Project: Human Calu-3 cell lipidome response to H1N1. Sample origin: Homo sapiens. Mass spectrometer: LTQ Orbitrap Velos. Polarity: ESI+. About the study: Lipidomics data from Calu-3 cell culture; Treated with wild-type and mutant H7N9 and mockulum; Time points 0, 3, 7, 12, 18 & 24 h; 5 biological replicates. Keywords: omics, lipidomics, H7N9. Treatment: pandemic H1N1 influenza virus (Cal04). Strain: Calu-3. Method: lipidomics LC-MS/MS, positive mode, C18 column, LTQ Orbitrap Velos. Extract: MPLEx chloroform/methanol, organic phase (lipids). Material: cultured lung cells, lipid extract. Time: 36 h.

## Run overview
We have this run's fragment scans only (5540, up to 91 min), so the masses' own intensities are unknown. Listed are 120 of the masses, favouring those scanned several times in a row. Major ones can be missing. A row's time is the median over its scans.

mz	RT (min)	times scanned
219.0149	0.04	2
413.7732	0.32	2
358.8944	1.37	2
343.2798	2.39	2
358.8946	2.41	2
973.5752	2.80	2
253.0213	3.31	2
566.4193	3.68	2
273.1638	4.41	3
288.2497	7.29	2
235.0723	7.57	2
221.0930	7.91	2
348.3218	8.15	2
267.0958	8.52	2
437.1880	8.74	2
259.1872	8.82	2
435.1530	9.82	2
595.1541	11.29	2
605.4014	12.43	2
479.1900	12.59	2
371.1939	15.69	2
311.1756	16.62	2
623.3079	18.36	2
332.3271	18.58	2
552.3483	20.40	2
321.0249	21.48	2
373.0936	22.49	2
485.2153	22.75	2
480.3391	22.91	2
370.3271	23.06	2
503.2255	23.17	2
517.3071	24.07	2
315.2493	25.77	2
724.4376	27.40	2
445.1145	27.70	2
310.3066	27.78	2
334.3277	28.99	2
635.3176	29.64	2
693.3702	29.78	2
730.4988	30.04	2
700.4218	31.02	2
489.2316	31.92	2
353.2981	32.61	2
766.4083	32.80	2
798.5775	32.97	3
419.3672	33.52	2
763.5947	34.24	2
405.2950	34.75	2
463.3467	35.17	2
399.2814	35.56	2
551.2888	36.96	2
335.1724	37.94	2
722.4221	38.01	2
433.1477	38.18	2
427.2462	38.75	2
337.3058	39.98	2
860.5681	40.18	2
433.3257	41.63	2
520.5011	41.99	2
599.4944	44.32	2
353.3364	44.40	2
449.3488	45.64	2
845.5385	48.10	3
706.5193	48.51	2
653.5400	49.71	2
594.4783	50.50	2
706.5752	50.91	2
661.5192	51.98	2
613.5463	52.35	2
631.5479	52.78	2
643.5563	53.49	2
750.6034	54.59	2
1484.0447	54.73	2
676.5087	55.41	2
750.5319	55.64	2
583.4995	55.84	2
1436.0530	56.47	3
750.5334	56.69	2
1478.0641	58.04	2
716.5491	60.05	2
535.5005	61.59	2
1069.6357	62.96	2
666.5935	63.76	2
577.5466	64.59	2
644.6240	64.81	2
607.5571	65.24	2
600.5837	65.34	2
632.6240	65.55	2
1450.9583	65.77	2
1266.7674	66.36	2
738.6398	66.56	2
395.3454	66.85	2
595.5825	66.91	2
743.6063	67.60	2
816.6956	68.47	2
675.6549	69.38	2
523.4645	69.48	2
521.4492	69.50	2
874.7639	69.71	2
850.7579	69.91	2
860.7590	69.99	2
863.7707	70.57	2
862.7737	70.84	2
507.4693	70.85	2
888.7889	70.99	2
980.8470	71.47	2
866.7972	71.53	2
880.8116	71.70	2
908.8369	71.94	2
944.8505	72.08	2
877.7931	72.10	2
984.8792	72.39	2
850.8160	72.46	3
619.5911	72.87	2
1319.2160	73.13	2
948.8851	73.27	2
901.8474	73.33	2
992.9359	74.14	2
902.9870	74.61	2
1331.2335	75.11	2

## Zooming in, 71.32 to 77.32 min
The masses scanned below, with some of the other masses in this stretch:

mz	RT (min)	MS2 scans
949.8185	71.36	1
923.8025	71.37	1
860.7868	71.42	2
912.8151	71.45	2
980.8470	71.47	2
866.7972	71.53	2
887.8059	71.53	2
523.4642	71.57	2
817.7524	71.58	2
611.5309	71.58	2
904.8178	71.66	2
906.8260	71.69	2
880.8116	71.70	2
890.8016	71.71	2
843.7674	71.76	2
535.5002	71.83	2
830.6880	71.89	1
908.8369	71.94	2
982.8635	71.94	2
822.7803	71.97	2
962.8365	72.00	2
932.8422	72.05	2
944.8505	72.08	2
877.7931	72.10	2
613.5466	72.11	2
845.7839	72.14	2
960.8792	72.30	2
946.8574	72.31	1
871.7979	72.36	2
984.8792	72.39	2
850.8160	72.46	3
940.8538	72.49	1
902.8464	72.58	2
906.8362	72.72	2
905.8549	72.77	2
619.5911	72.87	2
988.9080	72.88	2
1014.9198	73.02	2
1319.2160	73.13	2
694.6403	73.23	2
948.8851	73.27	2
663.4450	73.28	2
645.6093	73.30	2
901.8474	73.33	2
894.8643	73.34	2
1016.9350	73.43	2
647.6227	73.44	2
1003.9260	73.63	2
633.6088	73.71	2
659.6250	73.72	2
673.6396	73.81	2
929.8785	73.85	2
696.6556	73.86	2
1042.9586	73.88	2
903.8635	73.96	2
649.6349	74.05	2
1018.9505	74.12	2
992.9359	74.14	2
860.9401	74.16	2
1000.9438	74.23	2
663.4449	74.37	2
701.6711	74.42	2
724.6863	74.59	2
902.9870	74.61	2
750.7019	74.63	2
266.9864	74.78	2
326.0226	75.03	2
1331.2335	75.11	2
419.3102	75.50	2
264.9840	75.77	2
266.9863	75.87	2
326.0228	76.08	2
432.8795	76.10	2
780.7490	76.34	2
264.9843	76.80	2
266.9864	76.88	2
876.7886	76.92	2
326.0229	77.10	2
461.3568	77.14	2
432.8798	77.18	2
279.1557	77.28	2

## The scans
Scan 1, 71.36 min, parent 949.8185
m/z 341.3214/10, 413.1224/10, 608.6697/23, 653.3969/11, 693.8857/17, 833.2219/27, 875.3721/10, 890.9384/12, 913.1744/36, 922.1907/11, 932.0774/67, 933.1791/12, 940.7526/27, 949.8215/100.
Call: Tentative composition C62H109O6+. This scan alone may not settle the call.

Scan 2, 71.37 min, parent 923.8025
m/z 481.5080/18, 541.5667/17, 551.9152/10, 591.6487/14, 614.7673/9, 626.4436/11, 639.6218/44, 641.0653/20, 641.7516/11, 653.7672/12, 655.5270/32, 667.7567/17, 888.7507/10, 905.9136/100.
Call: Tentative composition C60H107O6+. This scan alone may not settle the call.

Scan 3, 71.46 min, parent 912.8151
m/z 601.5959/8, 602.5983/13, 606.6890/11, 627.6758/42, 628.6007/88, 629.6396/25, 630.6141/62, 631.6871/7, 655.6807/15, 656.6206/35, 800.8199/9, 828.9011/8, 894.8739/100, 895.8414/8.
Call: Tentative composition C59H107O6+. The selected precursor is its M+1 isotope peak.

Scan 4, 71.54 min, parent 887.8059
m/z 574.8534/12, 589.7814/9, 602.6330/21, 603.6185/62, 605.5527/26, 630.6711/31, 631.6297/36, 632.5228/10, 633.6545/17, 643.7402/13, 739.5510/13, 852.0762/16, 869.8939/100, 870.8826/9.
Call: Fragment formulas: 633.6545 C43H85O2+, 605.5527 C39H73O4+. Tentative composition C57H107O6+.

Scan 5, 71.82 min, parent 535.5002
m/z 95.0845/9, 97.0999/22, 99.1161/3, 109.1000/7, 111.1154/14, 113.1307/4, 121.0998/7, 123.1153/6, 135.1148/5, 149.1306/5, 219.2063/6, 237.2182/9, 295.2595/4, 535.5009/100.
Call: Fragments with one fitting formula: 99.1161 C7H15+.

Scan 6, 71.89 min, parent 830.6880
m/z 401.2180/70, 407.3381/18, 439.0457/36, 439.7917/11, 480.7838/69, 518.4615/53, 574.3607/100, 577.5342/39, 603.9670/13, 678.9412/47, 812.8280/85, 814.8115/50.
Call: Fragments: 577.5342 C41H69O+, 407.3381 C22H47O6+. Tentative composition C51H92NO7+.

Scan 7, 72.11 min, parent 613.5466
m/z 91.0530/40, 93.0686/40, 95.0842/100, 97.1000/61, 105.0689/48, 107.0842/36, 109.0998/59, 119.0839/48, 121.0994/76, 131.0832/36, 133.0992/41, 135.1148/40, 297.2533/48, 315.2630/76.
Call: Not annotated.

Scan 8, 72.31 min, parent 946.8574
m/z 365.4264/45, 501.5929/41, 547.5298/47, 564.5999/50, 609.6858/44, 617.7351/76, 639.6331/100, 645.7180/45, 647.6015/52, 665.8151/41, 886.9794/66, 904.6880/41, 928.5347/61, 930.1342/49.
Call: Tentative composition C63H112NO4+. Another ion of the same compound would help confirm this.

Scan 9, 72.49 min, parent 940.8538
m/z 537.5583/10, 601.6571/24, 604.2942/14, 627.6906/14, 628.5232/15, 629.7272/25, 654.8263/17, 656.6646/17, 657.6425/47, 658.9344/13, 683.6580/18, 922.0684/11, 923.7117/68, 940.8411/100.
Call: Tentative composition C57H114NO8+. This scan alone may not settle the call.

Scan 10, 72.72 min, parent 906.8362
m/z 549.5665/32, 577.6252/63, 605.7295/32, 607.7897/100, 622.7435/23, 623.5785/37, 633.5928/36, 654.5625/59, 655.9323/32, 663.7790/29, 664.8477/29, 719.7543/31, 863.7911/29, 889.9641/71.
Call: Tentative composition C57H110NO6+. The selected precursor is its M+2 isotope peak.

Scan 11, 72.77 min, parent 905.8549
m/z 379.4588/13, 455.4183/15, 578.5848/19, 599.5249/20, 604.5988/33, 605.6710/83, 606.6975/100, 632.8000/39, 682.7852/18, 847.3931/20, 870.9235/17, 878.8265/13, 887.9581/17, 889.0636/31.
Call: Ion formula C58H113O6+; adduct and structure open. This scan alone may not settle the call.

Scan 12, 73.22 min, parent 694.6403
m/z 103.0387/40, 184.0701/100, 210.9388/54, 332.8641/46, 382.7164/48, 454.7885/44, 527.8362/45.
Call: Reads as inorganic or metal-containing ion. Estimated probability 0.65.

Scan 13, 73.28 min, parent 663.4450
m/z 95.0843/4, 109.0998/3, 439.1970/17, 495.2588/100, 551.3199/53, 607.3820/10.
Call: Formula candidates: C38H63O9+, score 0.30. Precursor loses C4H8 to 607.3820.

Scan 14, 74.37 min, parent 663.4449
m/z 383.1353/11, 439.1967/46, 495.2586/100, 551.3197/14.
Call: Formula candidates: C38H63O9+, score 0.31.

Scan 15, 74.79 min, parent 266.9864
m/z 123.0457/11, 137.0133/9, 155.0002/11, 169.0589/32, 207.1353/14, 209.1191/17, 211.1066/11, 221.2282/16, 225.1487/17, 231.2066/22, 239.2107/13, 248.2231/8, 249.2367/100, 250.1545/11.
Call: Reads as inorganic or metal-containing ion. This scan alone may not settle the call. Estimated probability 0.78.

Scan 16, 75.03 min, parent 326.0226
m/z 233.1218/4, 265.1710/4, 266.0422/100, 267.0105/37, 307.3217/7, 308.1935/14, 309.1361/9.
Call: Reads as inorganic or metal-containing ion. This scan alone may not settle the call. Estimated probability 0.78.

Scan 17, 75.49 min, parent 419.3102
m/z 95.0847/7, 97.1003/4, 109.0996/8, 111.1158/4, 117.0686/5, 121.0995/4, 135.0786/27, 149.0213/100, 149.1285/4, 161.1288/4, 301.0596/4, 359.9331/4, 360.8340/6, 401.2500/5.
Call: Tentative composition C18H35N12+. This scan alone may not settle the call.

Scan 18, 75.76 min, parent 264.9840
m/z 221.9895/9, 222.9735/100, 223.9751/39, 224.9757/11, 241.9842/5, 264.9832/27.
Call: Reads as inorganic or metal-containing ion. Estimated probability 0.80.

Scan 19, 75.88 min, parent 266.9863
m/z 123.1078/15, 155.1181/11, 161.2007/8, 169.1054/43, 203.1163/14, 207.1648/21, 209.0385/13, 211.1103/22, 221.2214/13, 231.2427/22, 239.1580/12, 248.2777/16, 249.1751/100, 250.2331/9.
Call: Reads as inorganic or metal-containing ion. This scan alone may not settle the call. Estimated probability 0.78.

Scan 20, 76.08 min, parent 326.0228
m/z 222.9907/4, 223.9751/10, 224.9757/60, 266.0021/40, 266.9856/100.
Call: Reads as inorganic or metal-containing ion. Estimated probability 0.80.

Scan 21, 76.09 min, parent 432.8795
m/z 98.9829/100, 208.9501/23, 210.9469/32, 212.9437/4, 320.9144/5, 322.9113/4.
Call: Reads as inorganic or metal-containing ion. Estimated probability 0.80.

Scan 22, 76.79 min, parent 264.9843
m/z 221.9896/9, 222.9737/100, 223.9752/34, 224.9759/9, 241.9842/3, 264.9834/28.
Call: Reads as inorganic or metal-containing ion. Estimated probability 0.80.

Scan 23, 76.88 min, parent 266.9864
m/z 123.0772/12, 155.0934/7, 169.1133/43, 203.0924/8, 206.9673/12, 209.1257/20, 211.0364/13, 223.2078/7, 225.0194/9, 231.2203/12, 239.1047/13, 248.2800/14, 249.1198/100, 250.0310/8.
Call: Reads as inorganic or metal-containing ion. This scan alone may not settle the call. Estimated probability 0.78.

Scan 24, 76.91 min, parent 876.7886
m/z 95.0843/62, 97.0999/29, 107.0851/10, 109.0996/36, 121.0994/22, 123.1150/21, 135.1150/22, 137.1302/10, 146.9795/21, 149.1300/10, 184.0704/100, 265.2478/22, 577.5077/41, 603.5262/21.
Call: Fragments with one fitting formula: 107.0851 C8H11+.

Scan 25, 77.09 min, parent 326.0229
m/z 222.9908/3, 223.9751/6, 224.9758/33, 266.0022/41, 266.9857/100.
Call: Reads as inorganic or metal-containing ion. Estimated probability 0.80.

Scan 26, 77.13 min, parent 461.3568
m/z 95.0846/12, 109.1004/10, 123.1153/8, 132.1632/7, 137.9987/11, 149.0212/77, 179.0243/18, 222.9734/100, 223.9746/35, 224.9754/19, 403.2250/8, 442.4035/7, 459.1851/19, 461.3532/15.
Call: Fragments with one fitting formula: 109.1004 C8H13+, 95.0846 C7H11+.

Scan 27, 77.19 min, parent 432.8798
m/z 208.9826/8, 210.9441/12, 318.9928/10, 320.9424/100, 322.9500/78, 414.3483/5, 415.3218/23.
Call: Reads as inorganic or metal-containing ion. This scan alone may not settle the call. Estimated probability 0.76.

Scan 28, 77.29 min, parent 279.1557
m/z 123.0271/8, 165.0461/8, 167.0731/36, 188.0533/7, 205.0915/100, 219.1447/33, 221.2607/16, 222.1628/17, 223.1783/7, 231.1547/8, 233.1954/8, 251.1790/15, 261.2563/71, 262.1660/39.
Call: Tentative composition C14H24NaO4+. This scan alone may not settle the call. Much of the strong signal is not assigned to this ion.

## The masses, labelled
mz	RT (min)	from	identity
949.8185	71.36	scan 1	tentatively C62H109O6+
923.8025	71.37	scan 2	tentatively C60H107O6+
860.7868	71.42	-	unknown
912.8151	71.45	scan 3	perhaps an isotope peak of C59H107O6+
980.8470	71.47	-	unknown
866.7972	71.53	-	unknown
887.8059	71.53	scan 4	tentatively C57H107O6+
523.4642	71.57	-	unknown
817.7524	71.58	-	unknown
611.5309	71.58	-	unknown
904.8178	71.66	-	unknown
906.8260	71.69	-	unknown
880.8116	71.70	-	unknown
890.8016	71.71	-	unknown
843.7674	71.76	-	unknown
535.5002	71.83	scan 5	unknown
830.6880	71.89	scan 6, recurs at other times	tentatively C51H92NO7+ (perhaps background, or a peak's tail)
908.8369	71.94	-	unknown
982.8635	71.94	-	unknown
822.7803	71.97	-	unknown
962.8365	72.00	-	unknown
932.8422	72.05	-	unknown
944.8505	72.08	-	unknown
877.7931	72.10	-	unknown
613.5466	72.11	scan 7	unknown
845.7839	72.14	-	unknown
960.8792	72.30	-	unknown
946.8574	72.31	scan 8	tentatively C63H112NO4+
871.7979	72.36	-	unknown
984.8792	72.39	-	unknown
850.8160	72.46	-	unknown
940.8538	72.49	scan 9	tentatively C57H114NO8+
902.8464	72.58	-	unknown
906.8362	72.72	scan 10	perhaps an isotope peak of C57H110NO6+
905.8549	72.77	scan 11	probably C58H113O6+
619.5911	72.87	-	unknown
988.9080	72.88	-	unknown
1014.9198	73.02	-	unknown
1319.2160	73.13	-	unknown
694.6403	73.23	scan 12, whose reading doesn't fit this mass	unknown
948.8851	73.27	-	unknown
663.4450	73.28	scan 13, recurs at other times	unknown (perhaps background, or a peak's tail)
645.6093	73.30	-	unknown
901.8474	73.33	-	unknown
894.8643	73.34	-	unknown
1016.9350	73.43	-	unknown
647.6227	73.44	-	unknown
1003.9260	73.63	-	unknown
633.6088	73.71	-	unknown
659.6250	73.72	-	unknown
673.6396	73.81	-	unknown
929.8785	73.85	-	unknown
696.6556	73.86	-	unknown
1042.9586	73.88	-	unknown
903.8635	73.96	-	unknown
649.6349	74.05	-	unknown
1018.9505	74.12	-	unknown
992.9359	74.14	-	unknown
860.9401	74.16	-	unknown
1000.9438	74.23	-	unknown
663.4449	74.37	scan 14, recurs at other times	unknown (perhaps background, or a peak's tail)
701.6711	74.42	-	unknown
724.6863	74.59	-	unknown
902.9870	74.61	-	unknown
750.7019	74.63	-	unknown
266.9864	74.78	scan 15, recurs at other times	probably an inorganic or metal-containing ion (perhaps background, or a peak's tail)
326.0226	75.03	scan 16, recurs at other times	probably an inorganic or metal-containing ion (perhaps background, or a peak's tail)
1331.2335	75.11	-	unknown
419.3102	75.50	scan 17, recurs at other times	tentatively C18H35N12+ (perhaps background, or a peak's tail)
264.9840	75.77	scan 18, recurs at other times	probably an inorganic or metal-containing ion (perhaps background, or a peak's tail)
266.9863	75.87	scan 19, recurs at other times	probably an inorganic or metal-containing ion (perhaps background, or a peak's tail)
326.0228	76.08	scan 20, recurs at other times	probably an inorganic or metal-containing ion (perhaps background, or a peak's tail)
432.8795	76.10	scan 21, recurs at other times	probably an inorganic or metal-containing ion (perhaps background, or a peak's tail)
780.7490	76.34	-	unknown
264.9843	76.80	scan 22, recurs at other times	probably an inorganic or metal-containing ion (perhaps background, or a peak's tail)
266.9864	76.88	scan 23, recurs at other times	probably an inorganic or metal-containing ion (perhaps background, or a peak's tail)
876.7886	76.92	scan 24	unknown
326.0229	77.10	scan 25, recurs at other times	probably an inorganic or metal-containing ion (perhaps background, or a peak's tail)
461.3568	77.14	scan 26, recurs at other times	unknown (perhaps background, or a peak's tail)
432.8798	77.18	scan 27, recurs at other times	probably an inorganic or metal-containing ion (perhaps background, or a peak's tail)
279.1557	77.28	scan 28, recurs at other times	tentatively C14H24NaO4+ (the spectrum may be mixed) (perhaps background, or a peak's tail)